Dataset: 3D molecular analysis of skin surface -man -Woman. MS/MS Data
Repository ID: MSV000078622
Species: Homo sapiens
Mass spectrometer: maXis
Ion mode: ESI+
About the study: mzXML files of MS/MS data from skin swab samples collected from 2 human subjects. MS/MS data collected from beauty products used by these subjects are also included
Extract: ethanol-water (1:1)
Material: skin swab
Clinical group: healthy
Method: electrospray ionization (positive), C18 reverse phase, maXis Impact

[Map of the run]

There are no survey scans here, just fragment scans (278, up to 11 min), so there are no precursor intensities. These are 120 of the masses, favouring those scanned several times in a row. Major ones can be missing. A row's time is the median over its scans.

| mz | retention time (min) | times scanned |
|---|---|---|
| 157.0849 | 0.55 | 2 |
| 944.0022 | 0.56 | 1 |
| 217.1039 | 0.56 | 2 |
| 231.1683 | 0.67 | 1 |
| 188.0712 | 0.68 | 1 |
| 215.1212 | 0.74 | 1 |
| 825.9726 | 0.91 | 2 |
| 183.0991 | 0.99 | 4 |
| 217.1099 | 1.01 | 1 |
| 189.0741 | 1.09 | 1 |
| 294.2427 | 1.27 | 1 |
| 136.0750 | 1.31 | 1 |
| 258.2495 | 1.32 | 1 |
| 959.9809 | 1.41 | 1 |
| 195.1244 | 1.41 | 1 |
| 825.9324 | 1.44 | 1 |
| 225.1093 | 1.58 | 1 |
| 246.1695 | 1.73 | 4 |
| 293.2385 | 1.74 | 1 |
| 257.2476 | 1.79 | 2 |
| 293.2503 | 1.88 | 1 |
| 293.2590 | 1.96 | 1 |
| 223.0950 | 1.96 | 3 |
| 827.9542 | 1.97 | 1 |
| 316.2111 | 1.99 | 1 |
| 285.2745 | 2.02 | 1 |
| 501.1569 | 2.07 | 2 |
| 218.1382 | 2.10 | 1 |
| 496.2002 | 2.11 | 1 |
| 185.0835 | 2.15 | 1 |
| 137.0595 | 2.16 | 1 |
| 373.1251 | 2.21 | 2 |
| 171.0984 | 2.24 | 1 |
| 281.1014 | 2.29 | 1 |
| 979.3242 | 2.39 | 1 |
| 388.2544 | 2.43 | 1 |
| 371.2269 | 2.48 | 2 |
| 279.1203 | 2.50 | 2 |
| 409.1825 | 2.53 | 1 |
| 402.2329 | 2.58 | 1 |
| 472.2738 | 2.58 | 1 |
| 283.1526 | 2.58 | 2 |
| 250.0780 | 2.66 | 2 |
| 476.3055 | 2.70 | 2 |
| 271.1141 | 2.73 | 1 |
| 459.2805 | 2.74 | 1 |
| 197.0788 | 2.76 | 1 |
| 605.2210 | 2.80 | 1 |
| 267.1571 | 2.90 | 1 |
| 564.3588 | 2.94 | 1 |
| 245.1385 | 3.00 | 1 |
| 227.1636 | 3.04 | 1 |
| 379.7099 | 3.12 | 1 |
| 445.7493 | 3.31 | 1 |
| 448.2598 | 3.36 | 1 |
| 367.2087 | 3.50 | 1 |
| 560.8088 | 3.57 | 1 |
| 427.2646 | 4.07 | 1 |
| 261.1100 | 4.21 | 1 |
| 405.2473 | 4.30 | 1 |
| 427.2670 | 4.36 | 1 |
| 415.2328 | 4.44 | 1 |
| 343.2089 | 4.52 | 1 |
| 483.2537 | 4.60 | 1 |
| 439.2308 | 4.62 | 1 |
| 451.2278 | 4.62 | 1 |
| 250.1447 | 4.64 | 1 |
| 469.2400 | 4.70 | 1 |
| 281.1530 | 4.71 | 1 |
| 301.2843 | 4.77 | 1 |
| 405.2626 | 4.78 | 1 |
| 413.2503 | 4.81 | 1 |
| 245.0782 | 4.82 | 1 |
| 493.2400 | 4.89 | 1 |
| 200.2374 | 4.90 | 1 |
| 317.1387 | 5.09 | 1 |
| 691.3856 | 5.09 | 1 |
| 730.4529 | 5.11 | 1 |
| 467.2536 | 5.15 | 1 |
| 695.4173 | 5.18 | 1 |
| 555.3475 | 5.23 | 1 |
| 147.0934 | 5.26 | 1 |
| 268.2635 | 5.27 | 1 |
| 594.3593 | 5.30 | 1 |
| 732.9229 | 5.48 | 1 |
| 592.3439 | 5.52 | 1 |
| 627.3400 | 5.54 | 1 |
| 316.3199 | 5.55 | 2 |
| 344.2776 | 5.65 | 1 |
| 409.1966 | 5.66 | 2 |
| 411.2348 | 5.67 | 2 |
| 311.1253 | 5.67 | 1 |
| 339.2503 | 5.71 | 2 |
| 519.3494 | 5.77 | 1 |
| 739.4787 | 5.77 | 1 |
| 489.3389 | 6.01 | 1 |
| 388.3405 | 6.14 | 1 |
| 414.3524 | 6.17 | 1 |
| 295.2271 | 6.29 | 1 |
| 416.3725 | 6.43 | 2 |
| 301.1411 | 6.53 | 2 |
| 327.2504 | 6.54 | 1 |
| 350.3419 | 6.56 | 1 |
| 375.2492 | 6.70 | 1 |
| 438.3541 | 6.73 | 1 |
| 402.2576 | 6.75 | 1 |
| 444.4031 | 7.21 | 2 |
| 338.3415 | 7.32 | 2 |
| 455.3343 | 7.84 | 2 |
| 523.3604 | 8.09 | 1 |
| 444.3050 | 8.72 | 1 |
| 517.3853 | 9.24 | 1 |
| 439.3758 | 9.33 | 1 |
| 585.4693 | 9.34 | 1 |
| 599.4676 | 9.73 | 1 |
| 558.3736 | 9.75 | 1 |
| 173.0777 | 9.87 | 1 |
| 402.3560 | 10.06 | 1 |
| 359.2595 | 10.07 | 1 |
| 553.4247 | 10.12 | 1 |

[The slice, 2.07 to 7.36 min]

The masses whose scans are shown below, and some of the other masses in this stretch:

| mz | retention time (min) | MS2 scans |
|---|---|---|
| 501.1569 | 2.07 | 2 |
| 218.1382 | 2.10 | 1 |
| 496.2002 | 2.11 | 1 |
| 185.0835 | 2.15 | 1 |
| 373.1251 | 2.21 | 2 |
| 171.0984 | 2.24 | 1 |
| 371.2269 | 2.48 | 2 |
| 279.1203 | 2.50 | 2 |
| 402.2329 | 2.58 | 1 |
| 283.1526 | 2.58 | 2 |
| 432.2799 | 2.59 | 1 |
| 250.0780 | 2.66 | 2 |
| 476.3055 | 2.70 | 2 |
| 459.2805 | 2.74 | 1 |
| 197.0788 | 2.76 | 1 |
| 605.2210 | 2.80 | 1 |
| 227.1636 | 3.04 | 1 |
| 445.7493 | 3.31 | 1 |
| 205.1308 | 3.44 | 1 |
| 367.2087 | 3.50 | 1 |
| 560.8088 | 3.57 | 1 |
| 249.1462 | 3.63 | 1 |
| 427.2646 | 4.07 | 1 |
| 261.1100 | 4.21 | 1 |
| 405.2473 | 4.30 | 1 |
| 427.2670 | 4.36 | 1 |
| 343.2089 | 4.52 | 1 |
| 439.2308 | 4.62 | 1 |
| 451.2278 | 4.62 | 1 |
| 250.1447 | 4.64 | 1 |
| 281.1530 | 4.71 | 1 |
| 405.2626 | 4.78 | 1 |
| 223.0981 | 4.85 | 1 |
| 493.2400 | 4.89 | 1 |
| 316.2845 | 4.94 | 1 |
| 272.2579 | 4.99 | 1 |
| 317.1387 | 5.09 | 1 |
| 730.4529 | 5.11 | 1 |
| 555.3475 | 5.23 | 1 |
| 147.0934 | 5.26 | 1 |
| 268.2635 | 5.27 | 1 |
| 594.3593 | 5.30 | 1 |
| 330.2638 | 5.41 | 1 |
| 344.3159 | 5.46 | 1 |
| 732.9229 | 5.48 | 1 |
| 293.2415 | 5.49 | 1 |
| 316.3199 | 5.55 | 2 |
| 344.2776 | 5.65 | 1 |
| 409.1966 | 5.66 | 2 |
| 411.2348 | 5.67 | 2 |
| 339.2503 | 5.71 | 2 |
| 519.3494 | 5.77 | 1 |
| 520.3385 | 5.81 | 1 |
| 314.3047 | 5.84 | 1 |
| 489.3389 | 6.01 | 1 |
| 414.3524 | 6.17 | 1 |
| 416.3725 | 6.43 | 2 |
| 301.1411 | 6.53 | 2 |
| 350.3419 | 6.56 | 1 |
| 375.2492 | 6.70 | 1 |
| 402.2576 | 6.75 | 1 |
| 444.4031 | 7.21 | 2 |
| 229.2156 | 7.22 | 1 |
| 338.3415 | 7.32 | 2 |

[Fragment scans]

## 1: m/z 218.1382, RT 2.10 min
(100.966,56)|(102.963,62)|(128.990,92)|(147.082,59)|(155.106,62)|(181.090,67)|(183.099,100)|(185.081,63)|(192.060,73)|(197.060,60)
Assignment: Best ion formula, uncertain: C10H20NO4+. Much of the strong signal is not assigned to this ion.

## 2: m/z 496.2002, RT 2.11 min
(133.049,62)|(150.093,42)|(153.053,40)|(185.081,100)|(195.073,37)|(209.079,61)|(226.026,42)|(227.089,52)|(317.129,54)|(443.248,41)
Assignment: Best ion formula, uncertain: C20H34NO13+. This scan alone may not settle the call.

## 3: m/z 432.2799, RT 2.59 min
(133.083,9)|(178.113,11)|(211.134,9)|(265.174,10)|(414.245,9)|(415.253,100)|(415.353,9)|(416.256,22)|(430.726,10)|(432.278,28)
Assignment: [M+NH4]+ of C18H38O10, probably Nonaethylene glycol, OCCOCCOCCOCCOCCOCCOCCOCCOCCO. Confidence 0.76. Class: Organooxygen compounds. This scan alone may not settle the call.
Fragment ions: 432.278 C18H42NO10+ (precursor) | 415.253 C18H39O10+ | 211.134 C12H19O3+
Possible structures for C18H38O10 [M+NH4]+ (probability): 76% Nonaethylene glycol, OCCOCCOCCOCCOCCOCCOCCOCCOCCO | 24% none of these

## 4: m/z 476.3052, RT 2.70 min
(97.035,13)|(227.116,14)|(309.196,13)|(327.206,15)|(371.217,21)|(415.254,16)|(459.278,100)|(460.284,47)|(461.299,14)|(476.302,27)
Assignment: Best ion formula, uncertain: C20H46NO11+. Another ion of the same compound would help confirm this.

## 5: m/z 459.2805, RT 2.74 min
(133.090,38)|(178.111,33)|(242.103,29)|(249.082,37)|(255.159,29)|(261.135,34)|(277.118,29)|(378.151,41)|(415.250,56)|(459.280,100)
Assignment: Best ion formula, uncertain: C20H43O11+. This scan alone may not settle the call. Much of the strong signal is not assigned to this ion.

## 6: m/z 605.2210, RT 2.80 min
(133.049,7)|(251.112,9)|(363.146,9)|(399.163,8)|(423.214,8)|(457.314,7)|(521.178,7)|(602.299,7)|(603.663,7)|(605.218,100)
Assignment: Best ion formula, uncertain: C28H38NaO13+. Confidence 0.73.
Fragment ions: 605.218 C28H38NaO13+ (precursor) | 363.146 C19H23O7+ | 251.112 C10H19O7+ | 133.049 C5H9O4+
Possible structures for C28H38O13 [M+Na]+ (probability): 10% Lyoniresinol 9'-glucoside, COc1cc(C2c3c(cc(OC)c(O)c3OC)CC(CO)C2COC2OC(CO)C(O)C(O)C2O)cc(OC)c1O | 90% none of these

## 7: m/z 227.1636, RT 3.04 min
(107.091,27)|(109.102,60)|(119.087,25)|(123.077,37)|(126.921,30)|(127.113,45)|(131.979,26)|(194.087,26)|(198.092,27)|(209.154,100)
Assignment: Best ion formula, uncertain: C13H23O3+. Much of the strong signal is not assigned to this ion.

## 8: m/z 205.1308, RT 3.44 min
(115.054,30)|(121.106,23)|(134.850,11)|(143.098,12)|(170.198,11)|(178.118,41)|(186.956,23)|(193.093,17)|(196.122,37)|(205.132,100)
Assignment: Ion formula C10H18N2NaO+; adduct and structure open. Another ion of the same compound would help confirm this. Much of the strong signal is not assigned to this ion.

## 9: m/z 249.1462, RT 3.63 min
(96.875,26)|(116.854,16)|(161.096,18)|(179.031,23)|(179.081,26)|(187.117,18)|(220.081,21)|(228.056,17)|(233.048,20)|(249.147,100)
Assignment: Best ion formula, uncertain: C13H22NaO3+. Another ion of the same compound would help confirm this. Much of the strong signal is not assigned to this ion.

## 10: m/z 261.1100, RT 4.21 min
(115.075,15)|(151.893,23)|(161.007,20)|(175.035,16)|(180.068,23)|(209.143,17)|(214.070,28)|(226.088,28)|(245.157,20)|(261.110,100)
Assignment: Best ion formula, uncertain: C13H18NaO4+. Another ion of the same compound would help confirm this. Much of the strong signal is not assigned to this ion.

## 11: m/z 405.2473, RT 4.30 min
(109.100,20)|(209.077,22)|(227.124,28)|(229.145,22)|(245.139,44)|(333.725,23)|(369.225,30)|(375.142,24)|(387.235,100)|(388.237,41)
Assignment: Best ion formula, uncertain: C20H37O8+. This scan alone may not settle the call. Much of the strong signal is not assigned to this ion.

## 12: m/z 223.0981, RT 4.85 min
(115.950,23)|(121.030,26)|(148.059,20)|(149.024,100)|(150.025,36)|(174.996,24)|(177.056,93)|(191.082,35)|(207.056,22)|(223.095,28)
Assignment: Best ion formula, uncertain: C12H15O4+.

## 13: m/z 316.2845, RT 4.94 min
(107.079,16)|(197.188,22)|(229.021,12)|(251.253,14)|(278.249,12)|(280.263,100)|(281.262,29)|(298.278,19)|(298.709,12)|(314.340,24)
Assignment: Best ion formula, uncertain: C18H38NO3+. Much of the strong signal is not assigned to this ion.

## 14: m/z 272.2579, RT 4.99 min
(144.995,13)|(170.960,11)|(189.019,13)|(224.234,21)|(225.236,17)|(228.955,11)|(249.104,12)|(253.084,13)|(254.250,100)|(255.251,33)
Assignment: Best ion formula, uncertain: C16H34NO2+. Much of the strong signal is not assigned to this ion.

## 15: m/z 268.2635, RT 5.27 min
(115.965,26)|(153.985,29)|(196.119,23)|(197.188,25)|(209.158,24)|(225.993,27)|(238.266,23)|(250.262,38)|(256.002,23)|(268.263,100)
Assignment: Best ion formula, uncertain: C17H34NO+. Another ion of the same compound would help confirm this. Much of the strong signal is not assigned to this ion.

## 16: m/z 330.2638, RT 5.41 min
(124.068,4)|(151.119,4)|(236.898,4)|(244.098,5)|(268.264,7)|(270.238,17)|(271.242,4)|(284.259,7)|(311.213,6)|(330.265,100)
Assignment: Best ion formula, uncertain: C18H36NO4+.

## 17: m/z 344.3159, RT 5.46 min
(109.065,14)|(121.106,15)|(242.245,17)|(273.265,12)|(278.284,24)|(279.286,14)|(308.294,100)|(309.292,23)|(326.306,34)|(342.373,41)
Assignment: Tentatively the lipid Cer 20:0;O2 (C20H41NO3, [M+H]+). Confidence 0.57.
Fragment ions: 326.306 C20H40NO2+ | 308.294 C20H38NO+ | 278.284 C19H36N+ | 242.245 C15H32NO+ | 109.065 C7H9O+

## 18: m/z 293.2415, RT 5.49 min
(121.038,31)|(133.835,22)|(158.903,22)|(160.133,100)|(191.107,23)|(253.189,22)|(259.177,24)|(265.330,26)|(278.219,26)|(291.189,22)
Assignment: [M+H]+ of C14H32N2O4, probably Edetol, CC(O)CN(CCN(CC(C)O)CC(C)O)CC(C)O. Much of the strong signal is not assigned to this ion.

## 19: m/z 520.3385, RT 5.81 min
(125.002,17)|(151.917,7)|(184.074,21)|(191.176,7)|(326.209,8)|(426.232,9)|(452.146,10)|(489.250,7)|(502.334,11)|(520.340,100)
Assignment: Best ion formula, uncertain: C26H51NO7P+.

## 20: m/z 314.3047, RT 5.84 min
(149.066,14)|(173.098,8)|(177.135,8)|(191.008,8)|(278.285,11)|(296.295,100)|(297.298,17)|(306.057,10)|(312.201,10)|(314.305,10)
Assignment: C19H40NO2+; most likely C19H39NO2 as [M+H]+. No structure assigned. Confidence 0.70.
Fragment ions: 314.305 C19H40NO2+ (precursor) | 296.295 C19H38NO+ | 278.285 C19H36N+
Possible structures for C19H39NO2 [M+H]+ (probability): 18% 2-(methylamino)octadec-4-ene-1,3-diol, CCCCCCCCCCCCCC=CC(O)C(CO)NC | 82% none of these

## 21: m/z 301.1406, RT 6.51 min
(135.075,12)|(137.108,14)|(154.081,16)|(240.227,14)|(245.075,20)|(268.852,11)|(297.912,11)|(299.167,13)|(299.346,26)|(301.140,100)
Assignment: Best ion formula, uncertain: C16H22NaO4+. Another ion of the same compound would help confirm this. Much of the strong signal is not assigned to this ion.

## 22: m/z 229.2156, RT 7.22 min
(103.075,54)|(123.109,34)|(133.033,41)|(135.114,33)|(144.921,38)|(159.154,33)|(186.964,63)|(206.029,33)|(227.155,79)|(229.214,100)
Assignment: Best ion formula, uncertain: C14H29O2+. This scan alone may not settle the call. Much of the strong signal is not assigned to this ion.

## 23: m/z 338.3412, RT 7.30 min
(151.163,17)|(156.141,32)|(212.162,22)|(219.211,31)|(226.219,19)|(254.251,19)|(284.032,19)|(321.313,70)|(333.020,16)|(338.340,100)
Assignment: Best ion formula, uncertain: C22H44NO+. Much of the strong signal is not assigned to this ion.

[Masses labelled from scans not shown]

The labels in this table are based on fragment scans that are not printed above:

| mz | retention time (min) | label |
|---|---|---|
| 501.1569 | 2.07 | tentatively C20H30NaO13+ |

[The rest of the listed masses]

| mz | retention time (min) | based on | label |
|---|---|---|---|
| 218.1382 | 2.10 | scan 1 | tentatively C10H20NO4+ (the spectrum may be mixed) |
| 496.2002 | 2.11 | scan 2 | tentatively C20H34NO13+ |
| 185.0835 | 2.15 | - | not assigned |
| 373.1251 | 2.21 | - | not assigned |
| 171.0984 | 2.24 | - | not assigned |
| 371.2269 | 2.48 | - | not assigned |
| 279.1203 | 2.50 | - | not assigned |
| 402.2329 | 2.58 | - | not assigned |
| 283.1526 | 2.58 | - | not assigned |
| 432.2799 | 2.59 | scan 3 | likely Nonaethylene glycol, C18H38O10 [M+NH4]+, usually a lab contaminant |
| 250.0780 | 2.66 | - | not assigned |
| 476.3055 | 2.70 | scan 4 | tentatively C20H46NO11+ |
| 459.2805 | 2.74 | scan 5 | tentatively C20H43O11+ (the spectrum may be mixed) |
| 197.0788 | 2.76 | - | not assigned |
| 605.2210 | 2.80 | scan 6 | tentatively C28H38NaO13+ |
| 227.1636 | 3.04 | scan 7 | tentatively C13H23O3+ (the spectrum may be mixed) |
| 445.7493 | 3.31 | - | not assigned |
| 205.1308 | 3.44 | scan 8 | probably C10H18N2NaO+ (the spectrum may be mixed) |
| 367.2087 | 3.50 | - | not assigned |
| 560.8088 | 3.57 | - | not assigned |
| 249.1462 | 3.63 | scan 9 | tentatively C13H22NaO3+ (the spectrum may be mixed) |
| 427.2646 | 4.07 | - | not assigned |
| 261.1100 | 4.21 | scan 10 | tentatively C13H18NaO4+ (the spectrum may be mixed) |
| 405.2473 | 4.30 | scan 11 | tentatively C20H37O8+ (the spectrum may be mixed) |
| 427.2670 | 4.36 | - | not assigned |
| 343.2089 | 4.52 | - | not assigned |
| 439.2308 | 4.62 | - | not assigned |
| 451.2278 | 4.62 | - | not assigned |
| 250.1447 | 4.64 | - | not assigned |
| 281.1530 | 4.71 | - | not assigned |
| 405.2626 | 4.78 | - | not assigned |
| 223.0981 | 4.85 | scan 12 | tentatively C12H15O4+ |
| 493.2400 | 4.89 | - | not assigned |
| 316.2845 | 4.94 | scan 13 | tentatively C18H38NO3+ (the spectrum may be mixed) |
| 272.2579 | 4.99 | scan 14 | tentatively C16H34NO2+ (the spectrum may be mixed) |
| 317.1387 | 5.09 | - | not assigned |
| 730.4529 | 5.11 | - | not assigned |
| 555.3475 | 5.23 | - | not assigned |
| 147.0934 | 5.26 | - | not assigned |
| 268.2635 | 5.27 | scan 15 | tentatively C17H34NO+ (the spectrum may be mixed) |
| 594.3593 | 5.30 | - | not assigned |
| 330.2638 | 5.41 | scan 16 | tentatively C18H36NO4+ |
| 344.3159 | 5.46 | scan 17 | tentatively Cer 20:0;O2, C20H41NO3 [M+H]+ |
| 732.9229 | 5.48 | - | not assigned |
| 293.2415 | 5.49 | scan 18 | likely Edetol, C14H32N2O4 [M+H]+ (the spectrum may be mixed), usually a lab contaminant |
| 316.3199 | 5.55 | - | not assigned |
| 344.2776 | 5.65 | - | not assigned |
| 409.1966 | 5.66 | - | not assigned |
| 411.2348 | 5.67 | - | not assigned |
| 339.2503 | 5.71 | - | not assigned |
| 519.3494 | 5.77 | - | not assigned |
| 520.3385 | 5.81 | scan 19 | tentatively C26H51NO7P+ |
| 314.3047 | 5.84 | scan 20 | probably C19H39NO2 [M+H]+ |
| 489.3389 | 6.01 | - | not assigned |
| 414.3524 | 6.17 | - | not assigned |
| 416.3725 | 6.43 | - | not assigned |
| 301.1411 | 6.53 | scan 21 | tentatively C16H22NaO4+ (the spectrum may be mixed) |
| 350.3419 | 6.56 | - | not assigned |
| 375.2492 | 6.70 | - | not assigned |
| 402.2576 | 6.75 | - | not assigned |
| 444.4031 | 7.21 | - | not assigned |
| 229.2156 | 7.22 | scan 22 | tentatively C14H29O2+ (the spectrum may be mixed) |
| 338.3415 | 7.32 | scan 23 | tentatively C22H44NO+ (the spectrum may be mixed) |